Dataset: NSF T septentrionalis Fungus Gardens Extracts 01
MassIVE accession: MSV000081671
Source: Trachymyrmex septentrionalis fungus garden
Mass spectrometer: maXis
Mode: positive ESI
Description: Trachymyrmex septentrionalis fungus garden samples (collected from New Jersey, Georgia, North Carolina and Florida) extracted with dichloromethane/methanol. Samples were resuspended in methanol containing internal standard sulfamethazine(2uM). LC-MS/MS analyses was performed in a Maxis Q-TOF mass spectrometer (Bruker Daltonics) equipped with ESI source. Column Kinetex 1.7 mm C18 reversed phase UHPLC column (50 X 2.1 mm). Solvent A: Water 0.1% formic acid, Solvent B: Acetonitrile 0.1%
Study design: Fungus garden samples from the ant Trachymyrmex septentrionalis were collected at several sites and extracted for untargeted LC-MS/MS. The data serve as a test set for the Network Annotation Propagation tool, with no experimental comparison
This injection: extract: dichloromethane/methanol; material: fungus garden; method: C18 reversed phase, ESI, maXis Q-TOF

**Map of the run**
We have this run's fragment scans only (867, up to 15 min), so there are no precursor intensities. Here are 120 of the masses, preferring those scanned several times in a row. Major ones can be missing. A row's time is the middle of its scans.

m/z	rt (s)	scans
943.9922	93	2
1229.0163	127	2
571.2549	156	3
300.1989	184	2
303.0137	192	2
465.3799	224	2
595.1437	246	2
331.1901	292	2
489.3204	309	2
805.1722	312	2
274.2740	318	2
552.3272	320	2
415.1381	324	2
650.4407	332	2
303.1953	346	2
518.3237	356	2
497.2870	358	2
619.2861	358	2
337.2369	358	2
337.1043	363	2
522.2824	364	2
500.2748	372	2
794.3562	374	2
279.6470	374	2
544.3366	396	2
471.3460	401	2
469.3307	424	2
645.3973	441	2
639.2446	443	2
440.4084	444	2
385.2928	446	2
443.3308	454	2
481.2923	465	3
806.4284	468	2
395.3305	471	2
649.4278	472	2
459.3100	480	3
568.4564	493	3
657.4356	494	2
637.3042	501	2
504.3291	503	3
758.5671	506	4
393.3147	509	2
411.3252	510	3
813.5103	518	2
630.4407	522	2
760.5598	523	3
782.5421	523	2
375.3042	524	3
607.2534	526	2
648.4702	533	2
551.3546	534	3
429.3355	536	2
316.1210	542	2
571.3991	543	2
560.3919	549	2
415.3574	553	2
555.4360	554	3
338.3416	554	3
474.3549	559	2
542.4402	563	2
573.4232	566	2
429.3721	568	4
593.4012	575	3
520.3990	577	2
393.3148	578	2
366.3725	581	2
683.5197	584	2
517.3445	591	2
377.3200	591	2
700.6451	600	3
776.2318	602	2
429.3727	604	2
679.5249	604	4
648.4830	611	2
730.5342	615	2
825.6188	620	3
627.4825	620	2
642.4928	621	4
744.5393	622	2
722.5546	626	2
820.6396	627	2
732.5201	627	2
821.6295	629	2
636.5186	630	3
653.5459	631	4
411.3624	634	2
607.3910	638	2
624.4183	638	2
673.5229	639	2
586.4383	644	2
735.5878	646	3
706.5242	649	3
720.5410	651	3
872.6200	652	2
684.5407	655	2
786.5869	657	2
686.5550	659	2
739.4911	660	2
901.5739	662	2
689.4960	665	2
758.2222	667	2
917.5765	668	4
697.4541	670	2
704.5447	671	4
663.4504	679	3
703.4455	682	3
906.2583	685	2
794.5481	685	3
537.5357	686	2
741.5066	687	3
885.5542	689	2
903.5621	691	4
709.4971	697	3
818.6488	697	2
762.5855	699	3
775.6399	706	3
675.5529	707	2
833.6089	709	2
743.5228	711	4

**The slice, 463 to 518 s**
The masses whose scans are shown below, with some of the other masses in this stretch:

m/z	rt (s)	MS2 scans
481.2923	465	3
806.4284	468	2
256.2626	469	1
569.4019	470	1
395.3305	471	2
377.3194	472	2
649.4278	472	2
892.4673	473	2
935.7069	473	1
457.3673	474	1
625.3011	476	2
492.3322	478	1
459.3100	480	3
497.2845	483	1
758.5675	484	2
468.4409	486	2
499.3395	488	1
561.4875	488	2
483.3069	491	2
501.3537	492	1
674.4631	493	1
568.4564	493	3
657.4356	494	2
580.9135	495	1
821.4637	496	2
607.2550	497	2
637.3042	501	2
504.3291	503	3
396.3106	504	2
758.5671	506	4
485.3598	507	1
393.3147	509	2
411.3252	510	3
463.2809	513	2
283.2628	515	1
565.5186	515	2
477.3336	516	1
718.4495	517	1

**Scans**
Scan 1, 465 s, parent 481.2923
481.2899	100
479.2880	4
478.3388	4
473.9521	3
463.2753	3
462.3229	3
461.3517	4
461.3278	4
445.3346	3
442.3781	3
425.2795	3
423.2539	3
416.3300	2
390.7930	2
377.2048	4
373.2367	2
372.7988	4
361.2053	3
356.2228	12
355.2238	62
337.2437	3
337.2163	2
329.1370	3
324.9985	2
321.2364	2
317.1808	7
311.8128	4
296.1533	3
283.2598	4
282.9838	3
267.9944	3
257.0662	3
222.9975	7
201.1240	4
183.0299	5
Likely formula C28H42O5 ([M+Na]+, ion C28H42NaO5+). A better scan would help confirm this. Confidence 0.78.
Chance of each structure for C28H42O5 [M+Na]+:
  Chaxine B, CC(C)C(C)C=CC(C)C1CCC2C(=CC(=O)OC3(C)CCC(O)CC3=O)C(=O)CCC21C (0.30)
  CC(C)C(C)C=CC(C)C1CCC2C(=CC(=O)OC3CCC(C)(O)C(=O)C3)C(=O)CCC21C (0.03)
  not listed (0.67)
Peak formulas, by exact mass:
  481.2899 C28H42NaO5+ precursor
  355.2238 C21H32NaO3+
  201.1240 C12H18NaO+

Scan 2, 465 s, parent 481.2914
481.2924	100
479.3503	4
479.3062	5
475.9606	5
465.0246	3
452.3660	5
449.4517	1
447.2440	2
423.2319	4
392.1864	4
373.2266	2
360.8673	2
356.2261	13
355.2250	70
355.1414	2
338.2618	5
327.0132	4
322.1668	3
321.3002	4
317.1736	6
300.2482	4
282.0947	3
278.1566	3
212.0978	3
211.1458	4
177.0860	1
Likely formula C28H42O5 ([M+Na]+, ion C28H42NaO5+). A better scan would help confirm this. Confidence 0.78.
Chance of each structure for C28H42O5 [M+Na]+:
  Chaxine B, CC(C)C(C)C=CC(C)C1CCC2C(=CC(=O)OC3(C)CCC(O)CC3=O)C(=O)CCC21C (0.30)
  CC(C)C(C)C=CC(C)C1CCC2C(=CC(=O)OC3CCC(C)(O)C(=O)C3)C(=O)CCC21C (0.03)
  not listed (0.67)

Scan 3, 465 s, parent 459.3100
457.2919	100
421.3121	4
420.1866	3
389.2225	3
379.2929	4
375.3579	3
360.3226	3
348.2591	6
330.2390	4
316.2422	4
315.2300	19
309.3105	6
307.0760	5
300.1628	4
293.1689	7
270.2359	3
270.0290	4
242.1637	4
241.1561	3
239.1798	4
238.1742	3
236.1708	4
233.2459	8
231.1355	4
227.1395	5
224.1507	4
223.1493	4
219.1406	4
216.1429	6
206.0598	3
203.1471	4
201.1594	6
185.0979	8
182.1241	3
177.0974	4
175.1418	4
Ion formula probably C28H43O5+. A better scan would help confirm this.

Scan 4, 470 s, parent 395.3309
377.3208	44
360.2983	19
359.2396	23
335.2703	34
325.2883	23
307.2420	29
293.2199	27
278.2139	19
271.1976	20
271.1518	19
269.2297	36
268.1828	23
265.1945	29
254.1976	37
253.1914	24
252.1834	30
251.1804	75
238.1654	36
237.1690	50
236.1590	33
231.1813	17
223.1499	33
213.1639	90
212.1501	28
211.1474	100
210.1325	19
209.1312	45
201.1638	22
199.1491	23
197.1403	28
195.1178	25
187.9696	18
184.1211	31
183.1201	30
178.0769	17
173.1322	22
Ion formula probably C28H43O+.

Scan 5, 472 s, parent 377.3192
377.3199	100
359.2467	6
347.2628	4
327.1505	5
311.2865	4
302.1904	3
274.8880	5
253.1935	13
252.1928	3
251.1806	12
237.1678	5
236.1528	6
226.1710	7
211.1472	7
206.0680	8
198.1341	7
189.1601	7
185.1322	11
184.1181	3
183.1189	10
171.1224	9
Ion formula probably C28H41+. Another ion of the same compound would help confirm this.

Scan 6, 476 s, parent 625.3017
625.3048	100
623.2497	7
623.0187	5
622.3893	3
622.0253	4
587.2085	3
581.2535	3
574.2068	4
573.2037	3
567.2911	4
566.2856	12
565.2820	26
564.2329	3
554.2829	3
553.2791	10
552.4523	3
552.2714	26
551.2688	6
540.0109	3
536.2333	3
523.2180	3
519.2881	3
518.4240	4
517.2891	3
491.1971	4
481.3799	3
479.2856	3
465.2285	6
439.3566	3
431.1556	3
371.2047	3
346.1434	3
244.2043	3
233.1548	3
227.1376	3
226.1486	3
Likely formula C36H40N4O6 ([M+H]+, ion C36H41N4O6+). A better scan would help confirm this. Confidence 0.70.
Chance of each structure for C36H40N4O6 [M+H]+:
  COC(=O)CCC1=C(C)c2cc3[nH]c(cc3C)cc3[nH]c(cc4nc(cc1n2)C(CCC(=O)OC)=C4C)c(CCC(=O)OC)c3C (0.05)
  COC(=O)CCc1c2[nH]c(c1C)C=c1[nH]c(c(C)c1C(C)=O)=Cc1[nH]c(c(C)c1C(C)=O)C=c1[nH]c(c(CCC(=O)OC)c1C)=C2 (0.04)
  CCC1=C(C)C2=CC3=C(C=CO)C(C)(O)C(=CC4=NC(=CC5=NC(=CC1=N2)C(C)=C5CCC(=O)OC)C(CCC(=O)OC)=C4C)N3 (0.04)
  not listed (0.87)
Peak formulas, by exact mass:
  625.3048 C36H41N4O6+ precursor
  581.2535 C34H35N3O6+•
  565.2820 C34H37N4O4+ (C2H4O2 lost)
  553.2791 C33H37N4O4+ (C3H4O2 lost)
  552.2714 C35H38NO5+ (CH3N3O lost)
  551.2688 C35H37NO5+•
  536.2333 C36H30N3O2+
  519.2881 C34H37N3O2+•
  491.1971 C31H27N2O4+
  371.2047 C17H29N3O6+•
  346.1434 C22H20NO3+

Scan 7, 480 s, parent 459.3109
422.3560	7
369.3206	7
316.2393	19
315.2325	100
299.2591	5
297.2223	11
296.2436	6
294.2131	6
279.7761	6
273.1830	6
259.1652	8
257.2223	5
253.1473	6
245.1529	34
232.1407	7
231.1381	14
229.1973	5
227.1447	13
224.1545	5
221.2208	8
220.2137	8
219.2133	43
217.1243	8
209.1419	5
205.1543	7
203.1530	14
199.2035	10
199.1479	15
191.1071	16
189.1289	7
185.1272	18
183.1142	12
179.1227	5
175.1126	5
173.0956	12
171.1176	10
Ion formula probably C28H43O5+. Confidence 0.59.
Chance of each structure for C28H42O5 [M+H]+:
  Chaxine B, CC(C)C(C)C=CC(C)C1CCC2C(=CC(=O)OC3(C)CCC(O)CC3=O)C(=O)CCC21C (0.20)
  CC(C)C(C)C=CC(C)C1CCC2C(=CC(=O)OC3CCC(C)(O)C(=O)C3)C(=O)CCC21C (0.04)
  not listed (0.76)
Peak formulas, by exact mass:
  316.2393 C21H32O2+•
  315.2325 C21H31O2+
  299.2591 C18H35O3+
  297.2223 C21H29O+
  245.1529 C16H21O2+
  231.1381 C15H19O2+
  199.1479 C15H19+
  191.1071 C12H15O2+
  173.0956 C12H13O+
  171.1176 C13H15+

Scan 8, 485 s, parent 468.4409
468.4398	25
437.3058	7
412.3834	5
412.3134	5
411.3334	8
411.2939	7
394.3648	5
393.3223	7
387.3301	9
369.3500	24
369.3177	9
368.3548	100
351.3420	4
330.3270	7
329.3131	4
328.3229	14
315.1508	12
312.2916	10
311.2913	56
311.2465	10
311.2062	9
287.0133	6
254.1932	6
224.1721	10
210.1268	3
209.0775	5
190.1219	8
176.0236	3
Ion formula C29H58NO3+; adduct and structure open. A better scan would help confirm this.

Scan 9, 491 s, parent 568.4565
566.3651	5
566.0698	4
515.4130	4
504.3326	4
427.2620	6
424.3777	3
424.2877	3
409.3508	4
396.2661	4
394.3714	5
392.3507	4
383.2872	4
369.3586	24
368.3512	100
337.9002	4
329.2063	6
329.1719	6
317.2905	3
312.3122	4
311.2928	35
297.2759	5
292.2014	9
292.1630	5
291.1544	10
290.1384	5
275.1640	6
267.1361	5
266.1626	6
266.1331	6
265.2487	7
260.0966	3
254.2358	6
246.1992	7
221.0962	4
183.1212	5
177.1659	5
Ion formula probably C33H62NO6+. Confidence 0.59.
Peak formulas, by exact mass:
  368.3512 C23H46NO2+
  311.2928 C20H39O2+
  275.1640 C17H23O3+

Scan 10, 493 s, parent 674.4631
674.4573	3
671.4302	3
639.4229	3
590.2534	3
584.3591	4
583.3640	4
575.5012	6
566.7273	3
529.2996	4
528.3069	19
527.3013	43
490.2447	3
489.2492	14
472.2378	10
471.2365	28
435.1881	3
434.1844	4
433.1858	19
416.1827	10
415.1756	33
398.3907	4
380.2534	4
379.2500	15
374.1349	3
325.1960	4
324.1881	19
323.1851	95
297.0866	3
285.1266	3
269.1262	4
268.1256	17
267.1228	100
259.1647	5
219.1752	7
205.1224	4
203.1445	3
[M+NH4]+ of C39H60O8, probably CC(C)(C)c1cc(CCC(=O)OCC(CO)(CO)COC(=O)CCc2cc(C(C)(C)C)c(O)c(C(C)(C)C)c2)cc(C(C)(C)C)c1O. Confidence 0.77.
Chance of each structure for C39H60O8 [M+NH4]+:
  CC(C)(C)c1cc(CCC(=O)OCC(CO)(CO)COC(=O)CCc2cc(C(C)(C)C)c(O)c(C(C)(C)C)c2)cc(C(C)(C)C)c1O (0.77)
  not listed (0.23)
Peak formulas, by exact mass:
  674.4573 C39H64NO8+ precursor
  489.2492 C27H37O8+
  433.1858 C23H29O8+
  379.2500 C25H33NO2+•
  325.1960 C25H25+
  323.1851 C18H27O5+
  267.1228 C14H19O5+

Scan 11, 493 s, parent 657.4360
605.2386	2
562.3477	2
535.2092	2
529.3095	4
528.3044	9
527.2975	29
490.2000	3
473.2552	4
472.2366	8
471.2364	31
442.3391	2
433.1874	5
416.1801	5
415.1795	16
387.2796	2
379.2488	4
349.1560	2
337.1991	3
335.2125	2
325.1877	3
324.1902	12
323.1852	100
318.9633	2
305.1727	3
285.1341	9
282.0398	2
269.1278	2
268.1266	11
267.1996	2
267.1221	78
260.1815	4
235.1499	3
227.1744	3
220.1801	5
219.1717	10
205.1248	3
Appears at about the same time as scan 10, and together they fit one molecule, C39H60O8, as [M+NH4]+ there and [M+H]+ here. [M+H]+ of C39H60O8; best candidate, uncertain: CC(C)(C)c1cc(CCC(=O)OCC(CO)(CO)COC(=O)CCc2cc(C(C)(C)C)c(O)c(C(C)(C)C)c2)cc(C(C)(C)C)c1O. Confidence 0.62. Class: Benzene and substituted derivatives.
Chance of each structure for C39H60O8 [M+H]+:
  CC(C)(C)c1cc(CCC(=O)OCC(CO)(CO)COC(=O)CCc2cc(C(C)(C)C)c(O)c(C(C)(C)C)c2)cc(C(C)(C)C)c1O (0.62)
  CC(C)(C)c1cc(CCC(=O)OCC(C)(COC(=O)CCc2cc(C(C)(C)C)c(O)c(C(C)(C)C)c2)C(O)O)cc(C(C)(C)C)c1O (0.07)
  not listed (0.31)
Peak formulas, by exact mass:
  527.2975 C31H43O7+
  471.2364 C27H35O7+
  379.2488 C22H35O5+
  323.1852 C18H27O5+
  285.1341 C14H21O6+
  267.1221 C14H19O5+

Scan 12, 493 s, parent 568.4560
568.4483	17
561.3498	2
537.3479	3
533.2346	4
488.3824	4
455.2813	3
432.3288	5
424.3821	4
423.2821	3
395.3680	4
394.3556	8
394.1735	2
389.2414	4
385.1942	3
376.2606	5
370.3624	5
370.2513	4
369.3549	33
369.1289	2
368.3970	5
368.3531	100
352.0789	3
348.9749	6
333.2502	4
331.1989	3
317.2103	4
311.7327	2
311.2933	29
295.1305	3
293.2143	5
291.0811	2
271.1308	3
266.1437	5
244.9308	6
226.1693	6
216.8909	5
Ion formula probably C33H62NO6+. A better scan would help confirm this. Confidence 0.76.
Peak formulas, by exact mass:
  368.3531 C23H46NO2+
  311.2933 C20H39O2+

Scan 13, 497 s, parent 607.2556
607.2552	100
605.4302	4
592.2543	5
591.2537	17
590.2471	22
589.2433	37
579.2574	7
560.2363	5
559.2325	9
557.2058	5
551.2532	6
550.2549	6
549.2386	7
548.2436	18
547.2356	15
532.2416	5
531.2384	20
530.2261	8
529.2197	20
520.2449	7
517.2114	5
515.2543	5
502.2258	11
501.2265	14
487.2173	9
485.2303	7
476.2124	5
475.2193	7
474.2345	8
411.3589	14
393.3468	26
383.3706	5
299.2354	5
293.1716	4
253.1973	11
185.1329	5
Likely formula C35H34N4O6 ([M+H]+, ion C35H35N4O6+). Confidence 0.78.
Peak formulas, by exact mass:
  607.2552 C35H35N4O6+ precursor
  589.2433 C35H33N4O5+ (H2O lost)
  579.2574 C34H35N4O5+ (CO lost)
  559.2325 C34H31N4O4+ (CH4O2 lost)
  551.2532 C34H35N2O5+ (CN2O lost)
  550.2549 C33H34N4O4+•
  549.2386 C34H33N2O5+ (CH2N2O lost)
  547.2356 C33H31N4O4+ (C2H4O2 lost)
  531.2384 C33H31N4O3+ (C2H4O3 lost)
  529.2197 C30H31N3O6+•
  517.2114 C33H29N2O4+ (C2H6N2O2 lost)
  502.2258 C33H30N2O3+•
  476.2124 C34H26N3+
  185.1329 C14H17+

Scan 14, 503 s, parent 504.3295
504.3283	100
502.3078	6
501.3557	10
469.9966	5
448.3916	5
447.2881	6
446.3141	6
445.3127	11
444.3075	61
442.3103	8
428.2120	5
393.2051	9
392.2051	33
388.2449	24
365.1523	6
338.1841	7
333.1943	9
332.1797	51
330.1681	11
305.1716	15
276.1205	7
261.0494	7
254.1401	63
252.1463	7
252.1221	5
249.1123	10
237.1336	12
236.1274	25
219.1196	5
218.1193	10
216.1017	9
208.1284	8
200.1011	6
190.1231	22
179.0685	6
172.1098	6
Ion formula probably C27H47NNaO6+. Confidence 0.61.
Peak formulas, by exact mass:
  504.3283 C27H47NNaO6+ precursor
  444.3075 C25H43NNaO4+ (C2H4O2 lost)
  392.2051 C19H31NNaO6+
  388.2449 C21H35NNaO4+
  330.1681 C17H25NNaO4+
  305.1716 C16H26NaO4+
  276.1205 C13H19NNaO4+
  252.1221 C13H18NO4+
  249.1123 C14H17O4+
  236.1274 C13H18NO3+
  216.1017 C13H14NO2+
  190.1231 C12H16NO+
  179.0685 C8H12NaO3+
  172.1098 C10H15NNa+

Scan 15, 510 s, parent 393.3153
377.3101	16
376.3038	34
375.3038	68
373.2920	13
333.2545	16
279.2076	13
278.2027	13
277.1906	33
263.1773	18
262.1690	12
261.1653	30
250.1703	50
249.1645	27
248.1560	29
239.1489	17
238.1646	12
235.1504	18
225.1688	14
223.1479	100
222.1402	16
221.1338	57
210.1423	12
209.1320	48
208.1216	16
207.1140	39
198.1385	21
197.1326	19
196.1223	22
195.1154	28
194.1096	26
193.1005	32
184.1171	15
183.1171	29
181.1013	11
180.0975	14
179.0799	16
Ion formula probably C28H41O+.

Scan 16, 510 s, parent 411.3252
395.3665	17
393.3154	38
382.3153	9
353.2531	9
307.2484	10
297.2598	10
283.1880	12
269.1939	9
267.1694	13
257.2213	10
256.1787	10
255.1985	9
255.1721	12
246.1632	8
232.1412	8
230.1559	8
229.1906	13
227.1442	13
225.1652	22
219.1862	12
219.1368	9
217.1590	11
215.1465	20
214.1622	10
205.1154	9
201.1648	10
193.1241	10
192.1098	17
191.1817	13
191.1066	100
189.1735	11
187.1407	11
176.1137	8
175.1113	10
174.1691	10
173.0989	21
Ion formula C28H43O2+; adduct and structure open.

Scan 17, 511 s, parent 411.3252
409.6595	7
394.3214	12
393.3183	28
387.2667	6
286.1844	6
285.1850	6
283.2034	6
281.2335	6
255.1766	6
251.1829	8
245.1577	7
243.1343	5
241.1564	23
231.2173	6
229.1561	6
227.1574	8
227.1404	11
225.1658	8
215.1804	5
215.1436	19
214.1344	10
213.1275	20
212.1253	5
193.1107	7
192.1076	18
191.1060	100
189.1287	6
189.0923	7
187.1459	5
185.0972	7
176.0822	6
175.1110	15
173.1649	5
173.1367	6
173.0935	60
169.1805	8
Ion formula C28H43O2+; adduct and structure open. Confidence 0.98. Class: Steroids and steroid derivatives. A better scan would help confirm this.
Peak formulas, by exact mass:
  285.1850 C19H25O2+
  215.1436 C15H19O+
  213.1275 C15H17O+
  191.1060 C12H15O2+
  175.1110 C12H15O+

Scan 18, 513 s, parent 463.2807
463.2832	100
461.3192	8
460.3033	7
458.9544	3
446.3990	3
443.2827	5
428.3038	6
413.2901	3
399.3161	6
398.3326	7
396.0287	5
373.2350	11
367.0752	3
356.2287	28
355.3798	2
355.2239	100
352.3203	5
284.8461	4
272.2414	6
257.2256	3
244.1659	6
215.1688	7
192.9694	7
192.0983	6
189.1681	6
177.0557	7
Ion formula probably C28H40NaO4+. Confidence 0.57.
Chance of each structure for C28H40O4 [M+Na]+:
  Jiangxienone, CC(C)C(C)C=CC(C)C1CCC2C(=CC(=O)OC3(C)CCC=CC3=O)C(=O)CCC21C (0.20)
  not listed (0.80)
Peak formulas, by exact mass:
  463.2832 C28H40NaO4+ precursor
  373.2350 C21H34NaO4+ (C7H6 lost)
  355.2239 C21H32NaO3+

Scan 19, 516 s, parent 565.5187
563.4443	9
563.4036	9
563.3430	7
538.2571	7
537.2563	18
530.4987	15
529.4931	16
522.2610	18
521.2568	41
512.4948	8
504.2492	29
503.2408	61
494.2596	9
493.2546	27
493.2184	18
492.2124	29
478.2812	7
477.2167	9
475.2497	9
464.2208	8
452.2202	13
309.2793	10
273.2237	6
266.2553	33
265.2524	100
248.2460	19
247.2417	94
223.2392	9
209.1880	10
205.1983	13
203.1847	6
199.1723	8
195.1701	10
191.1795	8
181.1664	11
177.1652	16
Ion formula probably C36H69O4+. A better scan would help confirm this.

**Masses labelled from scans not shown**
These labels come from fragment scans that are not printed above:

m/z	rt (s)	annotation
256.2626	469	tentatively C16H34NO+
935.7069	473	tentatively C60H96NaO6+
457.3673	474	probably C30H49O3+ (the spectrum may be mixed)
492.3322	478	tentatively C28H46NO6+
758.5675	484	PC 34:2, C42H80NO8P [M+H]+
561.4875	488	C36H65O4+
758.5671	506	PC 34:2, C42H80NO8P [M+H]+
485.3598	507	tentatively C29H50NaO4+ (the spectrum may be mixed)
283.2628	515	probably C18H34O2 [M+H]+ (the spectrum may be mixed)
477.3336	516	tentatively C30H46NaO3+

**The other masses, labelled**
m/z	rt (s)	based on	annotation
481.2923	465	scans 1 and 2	probably C28H42O5 [M+Na]+
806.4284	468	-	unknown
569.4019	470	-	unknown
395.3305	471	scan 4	tentatively C28H43O+
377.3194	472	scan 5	tentatively C28H41+
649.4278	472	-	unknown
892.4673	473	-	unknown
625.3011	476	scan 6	probably C36H40N4O6 [M+H]+
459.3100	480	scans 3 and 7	tentatively C28H43O5+
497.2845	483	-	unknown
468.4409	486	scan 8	probably C29H58NO3+
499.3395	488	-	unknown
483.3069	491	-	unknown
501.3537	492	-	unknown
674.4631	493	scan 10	likely CC(C)(C)c1cc(CCC(=O)OCC(CO)(CO)COC(=O)CCc2cc(C(C)(C)C)c(O)c(C(C)(C)C)c2)cc(C(C)(C)C)c1O, C39H60O8 [M+NH4]+, usually a lab contaminant
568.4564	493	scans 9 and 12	tentatively C33H62NO6+
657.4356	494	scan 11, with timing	probably [M+H]+ of the molecule that gives 674.4631 (C39H60O8), usually a lab contaminant
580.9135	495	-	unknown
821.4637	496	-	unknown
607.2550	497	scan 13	probably C35H34N4O6 [M+H]+
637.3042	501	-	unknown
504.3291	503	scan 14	tentatively C27H47NNaO6+
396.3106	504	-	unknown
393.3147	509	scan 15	tentatively C28H41O+
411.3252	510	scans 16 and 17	probably C28H43O2+
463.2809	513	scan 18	tentatively C28H40NaO4+
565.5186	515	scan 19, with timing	probably [2M+H]+ of the molecule that gives 283.2628 (C18H34O2)
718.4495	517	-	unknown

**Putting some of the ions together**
- At 493 s, 2 masses probably come from one molecule, likely CC(C)(C)c1cc(CCC(=O)OCC(CO)(CO)COC(=O)CCc2cc(C(C)(C)C)c(O)c(C(C)(C)C)c2)cc(C(C)(C)C)c1O (C39H60O8), usually a lab contaminant: 674.4631 [M+NH4]+ and 657.4356 [M+H]+.
- At 515 s, 2 masses probably come from one molecule, C18H34O2: 283.2628 [M+H]+ and 565.5186 [2M+H]+.